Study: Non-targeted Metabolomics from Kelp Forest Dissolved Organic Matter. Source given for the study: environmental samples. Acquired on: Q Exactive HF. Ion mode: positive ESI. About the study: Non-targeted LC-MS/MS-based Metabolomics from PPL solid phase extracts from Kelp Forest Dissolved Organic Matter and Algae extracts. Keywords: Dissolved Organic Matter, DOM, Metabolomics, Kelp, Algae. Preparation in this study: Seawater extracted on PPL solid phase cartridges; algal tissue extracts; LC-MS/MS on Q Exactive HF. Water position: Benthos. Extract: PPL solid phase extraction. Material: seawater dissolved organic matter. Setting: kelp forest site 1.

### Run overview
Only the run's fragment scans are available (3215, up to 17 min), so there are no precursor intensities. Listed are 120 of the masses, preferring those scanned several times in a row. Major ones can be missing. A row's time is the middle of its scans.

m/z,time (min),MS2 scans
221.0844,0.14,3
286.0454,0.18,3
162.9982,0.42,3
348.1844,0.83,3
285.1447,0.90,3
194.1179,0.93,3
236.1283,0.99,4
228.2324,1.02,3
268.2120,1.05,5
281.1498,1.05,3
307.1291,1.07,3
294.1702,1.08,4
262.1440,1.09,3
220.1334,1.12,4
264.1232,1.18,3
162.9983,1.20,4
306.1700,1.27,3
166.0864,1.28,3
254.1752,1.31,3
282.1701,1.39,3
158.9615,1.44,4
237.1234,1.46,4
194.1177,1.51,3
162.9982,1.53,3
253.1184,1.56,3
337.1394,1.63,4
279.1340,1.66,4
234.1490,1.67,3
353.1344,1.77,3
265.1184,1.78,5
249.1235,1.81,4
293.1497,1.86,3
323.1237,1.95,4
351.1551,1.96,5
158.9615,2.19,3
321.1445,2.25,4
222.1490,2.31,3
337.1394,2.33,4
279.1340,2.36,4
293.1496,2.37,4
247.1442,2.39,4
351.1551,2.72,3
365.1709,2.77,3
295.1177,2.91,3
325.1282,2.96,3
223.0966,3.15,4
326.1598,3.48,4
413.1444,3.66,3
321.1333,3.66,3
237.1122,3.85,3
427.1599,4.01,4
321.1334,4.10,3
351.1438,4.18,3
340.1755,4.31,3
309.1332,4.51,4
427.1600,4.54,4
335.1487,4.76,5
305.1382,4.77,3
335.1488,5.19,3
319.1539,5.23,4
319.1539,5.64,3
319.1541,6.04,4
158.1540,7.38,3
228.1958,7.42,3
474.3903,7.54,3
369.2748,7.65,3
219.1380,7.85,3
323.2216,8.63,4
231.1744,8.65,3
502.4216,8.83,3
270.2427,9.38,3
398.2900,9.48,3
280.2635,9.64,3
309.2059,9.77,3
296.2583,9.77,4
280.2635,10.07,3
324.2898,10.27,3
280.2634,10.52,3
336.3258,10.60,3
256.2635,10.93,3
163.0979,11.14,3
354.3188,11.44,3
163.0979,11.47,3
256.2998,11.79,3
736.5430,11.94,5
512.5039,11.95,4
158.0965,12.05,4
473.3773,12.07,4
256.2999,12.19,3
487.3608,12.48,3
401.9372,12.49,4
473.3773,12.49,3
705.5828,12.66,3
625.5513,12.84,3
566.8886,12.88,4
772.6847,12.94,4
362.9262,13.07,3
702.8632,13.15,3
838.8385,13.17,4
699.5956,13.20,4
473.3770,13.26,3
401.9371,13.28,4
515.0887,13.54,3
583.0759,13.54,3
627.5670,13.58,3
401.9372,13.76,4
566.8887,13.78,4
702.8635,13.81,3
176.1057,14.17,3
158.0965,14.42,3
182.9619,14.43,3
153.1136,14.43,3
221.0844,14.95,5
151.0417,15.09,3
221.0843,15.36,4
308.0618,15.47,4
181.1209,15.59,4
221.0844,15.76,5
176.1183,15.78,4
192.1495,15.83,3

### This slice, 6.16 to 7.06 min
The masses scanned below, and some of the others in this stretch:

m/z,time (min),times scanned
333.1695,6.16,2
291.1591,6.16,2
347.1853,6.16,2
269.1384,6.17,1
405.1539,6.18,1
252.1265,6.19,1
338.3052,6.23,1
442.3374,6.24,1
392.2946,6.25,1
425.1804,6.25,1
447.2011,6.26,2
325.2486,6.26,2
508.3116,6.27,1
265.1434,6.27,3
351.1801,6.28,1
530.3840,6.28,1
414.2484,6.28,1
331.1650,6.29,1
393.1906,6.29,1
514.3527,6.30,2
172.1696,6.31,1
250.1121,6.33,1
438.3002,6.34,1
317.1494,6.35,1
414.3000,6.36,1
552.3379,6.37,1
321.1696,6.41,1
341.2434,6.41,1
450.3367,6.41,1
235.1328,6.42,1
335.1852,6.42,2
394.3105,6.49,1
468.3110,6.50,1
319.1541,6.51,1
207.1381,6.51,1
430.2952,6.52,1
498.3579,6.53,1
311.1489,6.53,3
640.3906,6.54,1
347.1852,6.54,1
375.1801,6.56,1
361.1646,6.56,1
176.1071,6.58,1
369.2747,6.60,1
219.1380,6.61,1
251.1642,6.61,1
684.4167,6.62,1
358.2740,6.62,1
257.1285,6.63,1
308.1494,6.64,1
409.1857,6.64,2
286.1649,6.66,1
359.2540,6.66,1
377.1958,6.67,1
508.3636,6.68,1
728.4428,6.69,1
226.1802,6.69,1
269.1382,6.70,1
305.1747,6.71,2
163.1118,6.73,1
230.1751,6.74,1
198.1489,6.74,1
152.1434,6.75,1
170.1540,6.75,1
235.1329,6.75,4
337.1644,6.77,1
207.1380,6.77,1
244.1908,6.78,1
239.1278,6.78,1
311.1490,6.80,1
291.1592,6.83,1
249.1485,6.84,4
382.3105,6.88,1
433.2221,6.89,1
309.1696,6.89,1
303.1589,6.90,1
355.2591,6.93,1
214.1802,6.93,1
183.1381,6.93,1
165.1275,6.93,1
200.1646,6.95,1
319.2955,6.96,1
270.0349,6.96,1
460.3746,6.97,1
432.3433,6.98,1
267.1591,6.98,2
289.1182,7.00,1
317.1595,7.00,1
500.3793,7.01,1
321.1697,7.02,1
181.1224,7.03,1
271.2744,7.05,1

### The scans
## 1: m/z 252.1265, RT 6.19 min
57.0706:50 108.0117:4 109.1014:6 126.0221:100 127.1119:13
C10H22NO4S+; most likely C10H21NO4S as [M+H]+. No structure assigned.
Assigned peaks: 57.0706 C4H9+ | 108.0117 C2H6NO2S+ | 109.1014 C8H13+ | 126.0221 C2H8NO3S+ | 127.1119 C8H15O+

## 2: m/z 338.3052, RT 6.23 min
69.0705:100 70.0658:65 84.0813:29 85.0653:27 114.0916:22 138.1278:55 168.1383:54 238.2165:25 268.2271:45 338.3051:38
Ion formula C21H40NO2+; adduct and structure open.
Assigned peaks: 69.0705 C5H9+ | 70.0658 C4H8N+ | 84.0813 C5H10N+ | 85.0653 C5H9O+ | 114.0916 C6H12NO+ | 138.1278 C9H16N+ | 168.1383 C10H18NO+ | 238.2165 C15H28NO+ | 268.2271 C16H30NO2+ (C5H10 lost) | 338.3051 C21H40NO2+ (precursor)

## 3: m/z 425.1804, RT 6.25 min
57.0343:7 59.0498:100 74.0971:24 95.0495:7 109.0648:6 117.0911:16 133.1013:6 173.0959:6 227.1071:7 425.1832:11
C21H29O9+; most likely C21H28O9 as [M+H]+. No structure assigned.
Assigned peaks: 57.0343 C3H5O+ | 59.0498 C3H7O+ | 95.0495 C6H7O+ | 109.0648 C7H9O+ | 117.0911 C6H13O2+ | 133.1013 C10H13+ | 173.0959 C12H13O+ | 227.1071 C15H15O2+ | 425.1832 C21H29O9+ (precursor)

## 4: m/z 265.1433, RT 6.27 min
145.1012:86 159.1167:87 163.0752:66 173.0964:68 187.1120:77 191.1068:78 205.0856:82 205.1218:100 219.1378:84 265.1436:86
Ion formula C15H21O4+; adduct and structure open.
Assigned peaks: 145.1012 C11H13+ | 159.1167 C12H15+ | 163.0752 C10H11O2+ | 173.0964 C12H13O+ (C3H8O3 lost) | 187.1120 C13H15O+ (C2H6O3 lost) | 191.1068 C12H15O2+ (C3H6O2 lost) | 205.0856 C12H13O3+ (C3H8O lost) | 219.1378 C14H19O2+ (CH2O2 lost) | 265.1436 C15H21O4+ (precursor)

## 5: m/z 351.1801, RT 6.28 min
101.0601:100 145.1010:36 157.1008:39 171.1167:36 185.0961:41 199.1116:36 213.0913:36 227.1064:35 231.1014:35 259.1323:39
Ion formula C19H27O6+; adduct and structure open.
Assigned peaks: 101.0601 C5H9O2+ | 145.1010 C11H13+ | 157.1008 C12H13+ | 171.1167 C13H15+ | 185.0961 C13H13O+ | 199.1116 C14H15O+ | 231.1014 C14H15O3+

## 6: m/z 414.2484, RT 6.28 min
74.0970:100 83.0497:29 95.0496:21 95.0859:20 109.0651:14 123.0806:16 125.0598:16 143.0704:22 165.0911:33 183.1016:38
Ion formula C21H36NO7+; adduct and structure open.
Assigned peaks: 74.0970 C4H12N+ | 83.0497 C5H7O+ | 95.0496 C6H7O+ | 95.0859 C7H11+ | 109.0651 C7H9O+ | 123.0806 C8H11O+ | 125.0598 C7H9O2+ | 143.0704 C7H11O3+ | 165.0911 C10H13O2+ | 183.1016 C10H15O3+

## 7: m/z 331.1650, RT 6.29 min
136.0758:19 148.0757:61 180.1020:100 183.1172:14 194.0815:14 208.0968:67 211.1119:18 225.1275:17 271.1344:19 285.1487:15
Ion formula C18H23N2O4+; adduct and structure open.
Assigned peaks: 136.0758 C8H10NO+ | 148.0757 C9H10NO+ | 180.1020 C10H14NO2+ | 183.1172 C14H15+ | 194.0815 C10H12NO3+ | 208.0968 C11H14NO3+ | 211.1119 C15H15O+ | 225.1275 C16H17O+ | 271.1344 C17H19O3+ (CH4N2O lost)

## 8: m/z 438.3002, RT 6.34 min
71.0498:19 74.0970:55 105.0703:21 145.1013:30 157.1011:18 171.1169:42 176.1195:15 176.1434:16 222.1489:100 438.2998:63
Ion formula C28H40NO3+; adduct and structure open.
Assigned peaks: 71.0498 C4H7O+ | 74.0970 C4H12N+ | 105.0703 C8H9+ | 145.1013 C11H13+ | 157.1011 C12H13+ | 171.1169 C13H15+ | 176.1195 C12H16O+• | 176.1434 C12H18N+ | 222.1489 C13H20NO2+ | 438.2998 C28H40NO3+ (precursor)

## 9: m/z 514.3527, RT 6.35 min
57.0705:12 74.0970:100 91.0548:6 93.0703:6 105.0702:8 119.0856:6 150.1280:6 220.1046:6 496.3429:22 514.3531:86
Ion formula C31H48NO5+; adduct and structure open.
Assigned peaks: 57.0705 C4H9+ | 74.0970 C4H12N+ | 91.0548 C7H7+ | 93.0703 C7H9+ | 105.0702 C8H9+ | 119.0856 C9H11+ | 150.1280 C10H16N+ | 496.3429 C31H46NO4+ (H2O lost) | 514.3531 C31H48NO5+ (precursor)

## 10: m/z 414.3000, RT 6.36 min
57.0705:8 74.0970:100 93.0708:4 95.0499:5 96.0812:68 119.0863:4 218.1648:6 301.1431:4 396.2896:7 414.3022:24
Ion formula C26H40NO3+; adduct and structure open.
Assigned peaks: 57.0705 C4H9+ | 74.0970 C4H12N+ | 93.0708 C7H9+ | 95.0499 C6H7O+ | 96.0812 C6H10N+ | 414.3022 C26H40NO3+ (precursor)

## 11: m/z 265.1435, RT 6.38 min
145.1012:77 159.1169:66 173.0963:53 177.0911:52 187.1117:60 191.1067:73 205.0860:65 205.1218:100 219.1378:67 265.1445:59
Ion formula C15H21O4+; adduct and structure open.
Candidates for C15H20O4 [M+H]+, with the chance of each: 0.18 CC(C(=O)O)=C1CCC2(C)CCC(=O)C(C)C2C1=O | 0.82 something else
Assigned peaks: 145.1012 C11H13+ | 159.1169 C12H15+ | 173.0963 C12H13O+ (C3H8O3 lost) | 177.0911 C11H13O2+ (C4H8O2 lost) | 187.1117 C13H15O+ (C2H6O3 lost) | 191.1067 C12H15O2+ (C3H6O2 lost) | 205.0860 C12H13O3+ (C3H8O lost) | 219.1378 C14H19O2+ (CH2O2 lost) | 265.1445 C15H21O4+ (precursor)

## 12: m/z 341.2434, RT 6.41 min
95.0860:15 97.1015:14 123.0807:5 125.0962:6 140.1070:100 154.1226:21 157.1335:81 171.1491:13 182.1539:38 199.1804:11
C18H33N2O4+; most likely C18H32N2O4 as [M+H]+. No structure assigned.
Assigned peaks: 95.0860 C7H11+ | 97.1015 C7H13+ | 123.0807 C8H11O+ | 125.0962 C8H13O+ | 140.1070 C8H14NO+ | 154.1226 C9H16NO+ | 157.1335 C8H17N2O+ | 171.1491 C9H19N2O+ | 182.1539 C11H20NO+ | 199.1804 C11H23N2O+

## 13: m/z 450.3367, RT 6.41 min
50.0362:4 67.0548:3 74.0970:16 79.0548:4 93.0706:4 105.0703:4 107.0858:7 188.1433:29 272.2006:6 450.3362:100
Small ions: 107.0858 C8H11+, 105.0703 C8H9+, 93.0706 C7H9+, 79.0548 C6H7+, 74.0970 C4H12N+, 67.0548 C5H7+.

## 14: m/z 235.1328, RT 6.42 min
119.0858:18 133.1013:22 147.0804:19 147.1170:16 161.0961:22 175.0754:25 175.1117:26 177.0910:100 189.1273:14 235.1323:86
C14H19O3+; most likely C14H18O3 as [M+H]+. No structure assigned.
Assigned peaks: 119.0858 C9H11+ | 133.1013 C10H13+ | 147.0804 C10H11O+ (C4H8O2 lost) | 147.1170 C11H15+ (C3H4O3 lost) | 161.0961 C11H13O+ (C3H6O2 lost) | 175.0754 C11H11O2+ (C3H8O lost) | 175.1117 C12H15O+ (C2H4O2 lost) | 177.0910 C11H13O2+ (C3H6O lost) | 189.1273 C13H17O+ (CH2O2 lost) | 235.1323 C14H19O3+ (precursor)

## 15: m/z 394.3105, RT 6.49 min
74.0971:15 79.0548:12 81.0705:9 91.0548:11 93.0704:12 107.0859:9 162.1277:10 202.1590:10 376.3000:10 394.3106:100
Ion formula C27H40NO+; adduct and structure open.
Assigned peaks: 74.0971 C4H12N+ | 79.0548 C6H7+ | 81.0705 C6H9+ | 91.0548 C7H7+ | 93.0704 C7H9+ | 107.0859 C8H11+ | 162.1277 C11H16N+ | 202.1590 C14H20N+ | 376.3000 C27H38N+ (H2O lost) | 394.3106 C27H40NO+ (precursor)

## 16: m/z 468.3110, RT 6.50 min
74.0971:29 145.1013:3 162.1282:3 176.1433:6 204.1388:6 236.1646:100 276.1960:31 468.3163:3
Formula C29H41NO4 ([M+H]+), rings plus double bonds: 10. No structure assigned.
Assigned peaks: 74.0971 C4H12N+ | 176.1433 C12H18N+ | 204.1388 C13H18NO+ | 236.1646 C14H22NO2+ | 276.1960 C17H26NO2+ | 468.3163 C29H42NO4+ (precursor)

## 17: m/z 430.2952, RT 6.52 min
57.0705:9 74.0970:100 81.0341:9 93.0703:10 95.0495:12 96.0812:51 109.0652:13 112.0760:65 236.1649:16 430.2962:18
Ion formula C26H40NO4+; adduct and structure open.
Assigned peaks: 57.0705 C4H9+ | 74.0970 C4H12N+ | 81.0341 C5H5O+ | 93.0703 C7H9+ | 95.0495 C6H7O+ | 96.0812 C6H10N+ | 109.0652 C7H9O+ | 112.0760 C6H10NO+ | 236.1649 C14H22NO2+ | 430.2962 C26H40NO4+ (precursor)

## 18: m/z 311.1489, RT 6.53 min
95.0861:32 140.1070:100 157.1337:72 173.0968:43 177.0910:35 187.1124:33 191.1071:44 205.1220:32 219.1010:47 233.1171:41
C16H23O6+; most likely C16H22O6 as [M+H]+. No structure assigned.
Assigned peaks: 95.0861 C7H11+ | 173.0968 C12H13O+ | 177.0910 C11H13O2+ | 187.1124 C13H15O+ | 191.1071 C12H15O2+ | 205.1220 C13H17O2+ | 233.1171 C14H17O3+ (C2H6O3 lost)

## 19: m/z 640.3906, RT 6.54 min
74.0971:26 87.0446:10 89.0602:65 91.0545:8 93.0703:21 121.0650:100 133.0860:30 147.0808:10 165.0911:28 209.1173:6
Ion formula C30H58NO13+; adduct and structure open. Class: Phenol ethers.
Assigned peaks: 87.0446 C4H7O2+ | 89.0602 C4H9O2+ | 91.0545 C7H7+ | 93.0703 C7H9+ | 121.0650 C8H9O+ | 133.0860 C6H13O3+ | 147.0808 C10H11O+ | 165.0911 C10H13O2+ | 209.1173 C12H17O3+

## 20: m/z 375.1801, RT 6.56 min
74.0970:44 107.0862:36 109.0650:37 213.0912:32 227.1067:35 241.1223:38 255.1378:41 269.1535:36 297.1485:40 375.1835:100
Ion formula C21H27O6+; adduct and structure open.
Assigned peaks: 107.0862 C8H11+ | 109.0650 C7H9O+ | 213.0912 C14H13O2+ | 227.1067 C15H15O2+ | 241.1223 C16H17O2+ | 255.1378 C17H19O2+ | 269.1535 C18H21O2+ | 297.1485 C19H21O3+ (C2H6O3 lost) | 375.1835 C21H27O6+ (precursor)

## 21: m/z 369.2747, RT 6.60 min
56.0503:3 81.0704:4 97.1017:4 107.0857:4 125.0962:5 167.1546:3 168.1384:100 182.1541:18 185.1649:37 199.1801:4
Ion formula probably C20H37N2O4+.
Assigned peaks: 81.0704 C6H9+ | 97.1017 C7H13+ | 125.0962 C8H13O+ | 168.1384 C10H18NO+ | 182.1541 C11H20NO+ | 185.1649 C10H21N2O+ | 199.1801 C11H23N2O+

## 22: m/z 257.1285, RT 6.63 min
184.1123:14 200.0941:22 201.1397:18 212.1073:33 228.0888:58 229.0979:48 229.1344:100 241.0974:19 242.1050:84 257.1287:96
Ion formula C15H17N2O2+; adduct and structure open.
Assigned peaks: 184.1123 C13H14N+ (C2H3NO2 lost) | 200.0941 C12H12N2O+• | 201.1397 C13H17N2+ (C2O2 lost) | 212.1073 C14H14NO+ (CH3NO lost) | 229.0979 C13H13N2O2+ (C2H4 lost) | 229.1344 C14H17N2O+ (CO lost) | 241.0974 C14H13N2O2+ (CH4 lost) | 242.1050 C14H14N2O2+• | 257.1287 C15H17N2O2+ (precursor)

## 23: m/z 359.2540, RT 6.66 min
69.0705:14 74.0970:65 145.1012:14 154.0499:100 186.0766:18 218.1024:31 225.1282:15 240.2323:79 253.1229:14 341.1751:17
Small ions: 154.0499 C7H8NO3+, 145.1012 C11H13+, 74.0970 C4H12N+, 69.0705 C5H9+.

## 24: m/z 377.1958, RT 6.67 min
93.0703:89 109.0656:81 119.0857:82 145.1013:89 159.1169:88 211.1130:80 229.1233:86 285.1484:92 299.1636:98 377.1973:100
C21H29O6+; most likely C21H28O6 as [M+H]+. No structure assigned.
Candidates for C21H28O6 [M+H]+, with the chance of each: 0.15 picrasin B, COC1=C(C)C2CC(=O)OC3CC4C(C)CC(O)C(=O)C4(C)C(C1=O)C32C | 0.04 COC1=CCC2CC3OC(=O)C=C4C(C)C(OC)C(O)C(C2(C)C1=O)C43C | 0.81 something else
Assigned peaks: 93.0703 C7H9+ | 109.0656 C7H9O+ | 119.0857 C9H11+ | 145.1013 C11H13+ | 159.1169 C12H15+ | 211.1130 C15H15O+ | 229.1233 C15H17O2+ | 285.1484 C18H21O3+ (C3H8O3 lost) | 377.1973 C21H29O6+ (precursor)

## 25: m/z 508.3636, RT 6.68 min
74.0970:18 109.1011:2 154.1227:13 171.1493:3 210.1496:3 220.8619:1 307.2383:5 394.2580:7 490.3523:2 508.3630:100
Ion formula probably C29H50NO6+.
Assigned peaks: 74.0970 C4H12N+ | 109.1011 C8H13+ | 154.1227 C9H16NO+ | 210.1496 C12H20NO2+ | 508.3630 C29H50NO6+ (precursor)

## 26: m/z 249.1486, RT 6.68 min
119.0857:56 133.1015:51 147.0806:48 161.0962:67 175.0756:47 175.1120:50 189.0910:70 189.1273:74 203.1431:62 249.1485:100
C15H21O3+; most likely C15H20O3 as [M+H]+. No structure assigned.
Assigned peaks: 119.0857 C9H11+ | 133.1015 C10H13+ | 147.0806 C10H11O+ | 161.0962 C11H13O+ (C4H8O2 lost) | 175.0756 C11H11O2+ (C4H10O lost) | 175.1120 C12H15O+ (C3H6O2 lost) | 189.0910 C12H13O2+ (C3H8O lost) | 189.1273 C13H17O+ (C2H4O2 lost) | 203.1431 C14H19O+ (CH2O2 lost) | 249.1485 C15H21O3+ (precursor)

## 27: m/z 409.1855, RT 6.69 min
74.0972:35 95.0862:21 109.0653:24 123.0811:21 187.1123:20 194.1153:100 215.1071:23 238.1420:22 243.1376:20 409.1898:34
Ion formula probably C21H29O8+.
Assigned peaks: 95.0862 C7H11+ | 109.0653 C7H9O+ | 123.0811 C8H11O+ | 187.1123 C13H15O+ | 215.1071 C14H15O2+ | 409.1898 C21H29O8+ (precursor)

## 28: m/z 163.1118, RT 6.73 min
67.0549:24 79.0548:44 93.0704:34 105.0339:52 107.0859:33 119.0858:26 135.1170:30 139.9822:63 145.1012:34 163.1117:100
Ion formula C11H15O+; adduct and structure open.
Assigned peaks: 67.0549 C5H7+ (C6H8O lost) | 79.0548 C6H7+ (C5H8O lost) | 93.0704 C7H9+ (C4H6O lost) | 105.0339 C7H5O+ (C4H10 lost) | 107.0859 C8H11+ (C3H4O lost) | 119.0858 C9H11+ (C2H4O lost) | 135.1170 C10H15+ (CO lost) | 145.1012 C11H13+ (H2O lost) | 163.1117 C11H15O+ (precursor)

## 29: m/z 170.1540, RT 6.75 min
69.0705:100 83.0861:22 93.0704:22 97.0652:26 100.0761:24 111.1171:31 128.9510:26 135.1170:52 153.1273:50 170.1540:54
Ion formula C10H20NO+; adduct and structure open.
Assigned peaks: 69.0705 C5H9+ | 83.0861 C6H11+ (C4H9NO lost) | 93.0704 C7H9+ | 97.0652 C6H9O+ (C4H11N lost) | 100.0761 C5H10NO+ (C5H10 lost) | 111.1171 C8H15+ (C2H5NO lost) | 135.1170 C10H15+ (H2O + NH3 lost) | 153.1273 C10H17O+ (NH3 lost) | 170.1540 C10H20NO+ (precursor)

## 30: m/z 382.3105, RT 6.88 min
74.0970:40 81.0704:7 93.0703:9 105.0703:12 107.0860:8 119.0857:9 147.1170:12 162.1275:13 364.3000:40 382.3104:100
Ion formula C26H40NO+; adduct and structure open.
Assigned peaks: 74.0970 C4H12N+ | 81.0704 C6H9+ | 93.0703 C7H9+ | 105.0703 C8H9+ | 107.0860 C8H11+ | 119.0857 C9H11+ | 147.1170 C11H15+ | 162.1275 C11H16N+ | 364.3000 C26H38N+ (H2O lost) | 382.3104 C26H40NO+ (precursor)

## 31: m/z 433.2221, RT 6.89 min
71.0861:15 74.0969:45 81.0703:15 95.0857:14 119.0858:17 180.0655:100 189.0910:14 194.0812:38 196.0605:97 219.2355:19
Ion formula probably C24H33O7+. Some main peaks are unassigned, so the spectrum may be mixed.

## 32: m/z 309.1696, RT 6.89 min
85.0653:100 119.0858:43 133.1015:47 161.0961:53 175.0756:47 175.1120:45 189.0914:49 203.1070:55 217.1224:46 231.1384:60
Ion formula C17H25O5+; adduct and structure open.
Assigned peaks: 85.0653 C5H9O+ | 119.0858 C9H11+ | 133.1015 C10H13+ | 161.0961 C11H13O+ | 175.0756 C11H11O2+ | 175.1120 C12H15O+ | 189.0914 C12H13O2+ | 203.1070 C13H15O2+ | 217.1224 C14H17O2+ (C3H8O3 lost) | 231.1384 C15H19O2+ (C2H6O3 lost)

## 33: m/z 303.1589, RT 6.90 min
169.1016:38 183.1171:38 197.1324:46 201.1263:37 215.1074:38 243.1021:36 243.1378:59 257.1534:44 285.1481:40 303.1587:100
Ion formula C18H23O4+; adduct and structure open.
Assigned peaks: 169.1016 C13H13+ | 183.1171 C14H15+ | 197.1324 C15H17+ | 215.1074 C14H15O2+ (C4H8O2 lost) | 243.1021 C15H15O3+ (C3H8O lost) | 243.1378 C16H19O2+ (C2H4O2 lost) | 257.1534 C17H21O2+ (CH2O2 lost) | 303.1587 C18H23O4+ (precursor)

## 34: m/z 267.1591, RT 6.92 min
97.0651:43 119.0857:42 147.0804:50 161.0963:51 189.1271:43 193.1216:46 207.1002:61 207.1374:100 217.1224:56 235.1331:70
Ion formula C15H23O4+; adduct and structure open.
Assigned peaks: 97.0651 C6H9O+ | 119.0857 C9H11+ | 147.0804 C10H11O+ | 161.0963 C11H13O+ | 189.1271 C13H17O+ (C2H6O3 lost) | 217.1224 C14H17O2+ | 235.1331 C14H19O3+ (CH4O lost)

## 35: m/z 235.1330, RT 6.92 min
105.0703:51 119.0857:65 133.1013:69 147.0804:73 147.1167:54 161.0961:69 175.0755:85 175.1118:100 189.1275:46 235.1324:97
C14H19O3+; most likely C14H18O3 as [M+H]+. No structure assigned.
Assigned peaks: 105.0703 C8H9+ | 119.0857 C9H11+ | 133.1013 C10H13+ | 147.0804 C10H11O+ (C4H8O2 lost) | 147.1167 C11H15+ (C3H4O3 lost) | 161.0961 C11H13O+ (C3H6O2 lost) | 175.0755 C11H11O2+ (C3H8O lost) | 175.1118 C12H15O+ (C2H4O2 lost) | 189.1275 C13H17O+ (CH2O2 lost) | 235.1324 C14H19O3+ (precursor)

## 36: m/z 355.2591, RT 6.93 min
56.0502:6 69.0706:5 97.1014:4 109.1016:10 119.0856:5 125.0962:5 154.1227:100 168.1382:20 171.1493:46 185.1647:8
Formula candidates: C19H35N2O4+ 0.51. The first would be C19H34N2O4 as [M+H]+. If C19H35N2O4+: peaks explained: 185.1647 C10H21N2O+, 171.1493 C9H19N2O+, 168.1382 C10H18NO+, 154.1227 C9H16NO+, 125.0962 C8H13O+, 119.0856 C9H11+, 109.1016 C8H13+, 97.1014 C7H13+, 69.0706 C5H9+, 56.0502 C3H6N+.

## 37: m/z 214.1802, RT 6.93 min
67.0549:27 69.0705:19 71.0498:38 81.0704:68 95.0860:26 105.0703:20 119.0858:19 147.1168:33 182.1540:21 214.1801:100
Ion formula C12H24NO2+; adduct and structure open.
Assigned peaks: 67.0549 C5H7+ | 69.0705 C5H9+ | 71.0498 C4H7O+ | 81.0704 C6H9+ | 95.0860 C7H11+ | 105.0703 C8H9+ | 119.0858 C9H11+ | 147.1168 C11H15+ | 182.1540 C11H20NO+ (CH4O lost) | 214.1801 C12H24NO2+ (precursor)

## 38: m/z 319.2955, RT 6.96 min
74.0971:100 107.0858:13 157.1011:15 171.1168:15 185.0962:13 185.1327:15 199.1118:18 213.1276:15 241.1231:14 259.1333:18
Small ions: 107.0858 C8H11+, 74.0971 C4H12N+.

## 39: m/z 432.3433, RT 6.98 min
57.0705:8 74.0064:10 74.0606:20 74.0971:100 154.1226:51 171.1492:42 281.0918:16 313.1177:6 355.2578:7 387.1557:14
Formula candidates: C22H46N3O5+ 0.50. If C22H46N3O5+: assigned product ions: 171.1492 C9H19N2O+, 154.1226 C9H16NO+, 74.0971 C4H12N+, 74.0606 C3H8NO+, 57.0705 C4H9+.

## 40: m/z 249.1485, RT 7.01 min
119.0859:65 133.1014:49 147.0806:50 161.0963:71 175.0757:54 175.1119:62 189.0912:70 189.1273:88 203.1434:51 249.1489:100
C15H21O3+; most likely C15H20O3 as [M+H]+. No structure assigned.
Assigned peaks: 119.0859 C9H11+ | 133.1014 C10H13+ | 147.0806 C10H11O+ | 161.0963 C11H13O+ (C4H8O2 lost) | 175.0757 C11H11O2+ (C4H10O lost) | 175.1119 C12H15O+ (C3H6O2 lost) | 189.0912 C12H13O2+ (C3H8O lost) | 189.1273 C13H17O+ (C2H4O2 lost) | 203.1434 C14H19O+ (CH2O2 lost) | 249.1489 C15H21O3+ (precursor)

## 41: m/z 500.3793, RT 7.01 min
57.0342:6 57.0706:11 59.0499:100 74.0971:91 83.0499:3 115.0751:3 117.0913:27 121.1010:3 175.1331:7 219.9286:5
Ion formula C24H54NO9+; adduct and structure open.
Assigned peaks: 57.0342 C3H5O+ | 57.0706 C4H9+ | 59.0499 C3H7O+ | 117.0913 C6H13O2+ | 175.1331 C9H19O3+

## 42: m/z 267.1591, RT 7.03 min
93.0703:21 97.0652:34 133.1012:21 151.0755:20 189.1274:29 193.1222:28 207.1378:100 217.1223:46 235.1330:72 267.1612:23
Ion formula C15H23O4+; adduct and structure open.
Assigned peaks: 93.0703 C7H9+ | 97.0652 C6H9O+ | 133.1012 C10H13+ | 151.0755 C9H11O2+ | 189.1274 C13H17O+ (C2H6O3 lost) | 193.1222 C12H17O2+ (C3H6O2 lost) | 207.1378 C13H19O2+ (C2H4O2 lost) | 217.1223 C14H17O2+ | 235.1330 C14H19O3+ (CH4O lost) | 267.1612 C15H23O4+ (precursor)

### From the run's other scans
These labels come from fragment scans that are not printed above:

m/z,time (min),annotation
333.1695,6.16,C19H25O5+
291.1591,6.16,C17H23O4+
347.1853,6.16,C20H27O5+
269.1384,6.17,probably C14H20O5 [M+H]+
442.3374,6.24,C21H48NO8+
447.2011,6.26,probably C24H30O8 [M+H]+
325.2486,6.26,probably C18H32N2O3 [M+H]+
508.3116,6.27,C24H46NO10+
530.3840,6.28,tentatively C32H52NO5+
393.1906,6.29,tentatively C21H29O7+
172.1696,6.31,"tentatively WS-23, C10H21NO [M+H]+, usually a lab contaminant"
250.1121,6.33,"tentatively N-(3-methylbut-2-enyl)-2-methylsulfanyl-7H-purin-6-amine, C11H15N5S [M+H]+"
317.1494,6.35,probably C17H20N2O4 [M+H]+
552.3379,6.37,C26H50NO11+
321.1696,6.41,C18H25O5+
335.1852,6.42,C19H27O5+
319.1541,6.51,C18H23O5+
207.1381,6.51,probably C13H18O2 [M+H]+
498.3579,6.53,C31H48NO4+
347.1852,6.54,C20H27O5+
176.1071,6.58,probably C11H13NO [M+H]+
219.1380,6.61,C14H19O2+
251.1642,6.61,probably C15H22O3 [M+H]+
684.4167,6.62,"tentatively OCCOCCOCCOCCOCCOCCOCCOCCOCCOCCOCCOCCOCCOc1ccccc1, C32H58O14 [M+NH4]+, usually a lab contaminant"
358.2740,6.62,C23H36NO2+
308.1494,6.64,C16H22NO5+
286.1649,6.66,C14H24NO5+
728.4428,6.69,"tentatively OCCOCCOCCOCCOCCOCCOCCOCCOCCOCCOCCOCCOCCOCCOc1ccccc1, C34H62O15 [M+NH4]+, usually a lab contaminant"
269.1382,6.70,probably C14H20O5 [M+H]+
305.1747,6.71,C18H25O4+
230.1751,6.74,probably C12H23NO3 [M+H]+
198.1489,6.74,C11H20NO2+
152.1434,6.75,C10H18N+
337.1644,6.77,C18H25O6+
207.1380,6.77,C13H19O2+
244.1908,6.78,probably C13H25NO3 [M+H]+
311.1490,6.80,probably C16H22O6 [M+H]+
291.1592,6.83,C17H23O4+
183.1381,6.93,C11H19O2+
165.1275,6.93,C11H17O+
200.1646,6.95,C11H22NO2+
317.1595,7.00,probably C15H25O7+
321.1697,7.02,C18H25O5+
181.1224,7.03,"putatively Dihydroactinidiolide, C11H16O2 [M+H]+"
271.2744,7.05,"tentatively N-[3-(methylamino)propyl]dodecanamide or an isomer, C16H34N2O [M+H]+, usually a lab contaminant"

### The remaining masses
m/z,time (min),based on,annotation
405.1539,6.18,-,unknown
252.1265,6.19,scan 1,probably C10H21NO4S [M+H]+
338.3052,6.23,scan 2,C21H40NO2+
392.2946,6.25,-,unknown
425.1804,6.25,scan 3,probably C21H28O9 [M+H]+
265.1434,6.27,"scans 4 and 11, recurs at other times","C15H21O4+ (perhaps background, or a peak's tail)"
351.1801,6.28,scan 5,C19H27O6+
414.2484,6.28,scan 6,C21H36NO7+
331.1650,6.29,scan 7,C18H23N2O4+
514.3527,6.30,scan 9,C31H48NO5+
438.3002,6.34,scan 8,C28H40NO3+
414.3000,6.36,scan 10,C26H40NO3+
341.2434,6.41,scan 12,probably C18H32N2O4 [M+H]+
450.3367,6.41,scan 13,unknown
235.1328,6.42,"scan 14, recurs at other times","probably C14H18O3 [M+H]+ (perhaps background, or a peak's tail)"
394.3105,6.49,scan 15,C27H40NO+
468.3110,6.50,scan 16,probably C29H41NO4 [M+H]+
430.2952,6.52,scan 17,C26H40NO4+
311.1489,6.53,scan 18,probably C16H22O6 [M+H]+
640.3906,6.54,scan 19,C30H58NO13+
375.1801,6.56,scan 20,C21H27O6+
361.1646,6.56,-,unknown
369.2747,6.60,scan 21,tentatively C20H37N2O4+
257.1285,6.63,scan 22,C15H17N2O2+
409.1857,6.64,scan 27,tentatively C21H29O8+
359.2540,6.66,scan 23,unknown
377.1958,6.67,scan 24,probably C21H28O6 [M+H]+
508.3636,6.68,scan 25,tentatively C29H50NO6+
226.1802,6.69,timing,probably [M+H-H2O]+ of the molecule that gives 244.1908 (C13H25NO3)
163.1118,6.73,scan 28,C11H15O+
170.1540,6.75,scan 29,C10H20NO+
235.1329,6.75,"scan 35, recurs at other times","probably C14H18O3 [M+H]+ (perhaps background, or a peak's tail)"
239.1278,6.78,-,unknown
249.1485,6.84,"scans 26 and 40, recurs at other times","probably C15H20O3 [M+H]+ (perhaps background, or a peak's tail)"
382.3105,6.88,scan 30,C26H40NO+
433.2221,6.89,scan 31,tentatively C24H33O7+ (the spectrum may be mixed)
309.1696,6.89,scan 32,C17H25O5+
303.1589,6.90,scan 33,C18H23O4+
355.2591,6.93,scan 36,unknown
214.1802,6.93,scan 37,C12H24NO2+
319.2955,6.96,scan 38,unknown
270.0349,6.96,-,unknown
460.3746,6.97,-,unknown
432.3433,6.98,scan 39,unknown
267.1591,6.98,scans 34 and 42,C15H23O4+
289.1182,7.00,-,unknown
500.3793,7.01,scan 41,C24H54NO9+

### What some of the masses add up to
- At 6.78 min, 2 masses probably come from one molecule, C13H25NO3: 244.1908 [M+H]+ and 226.1802 [M+H-H2O]+.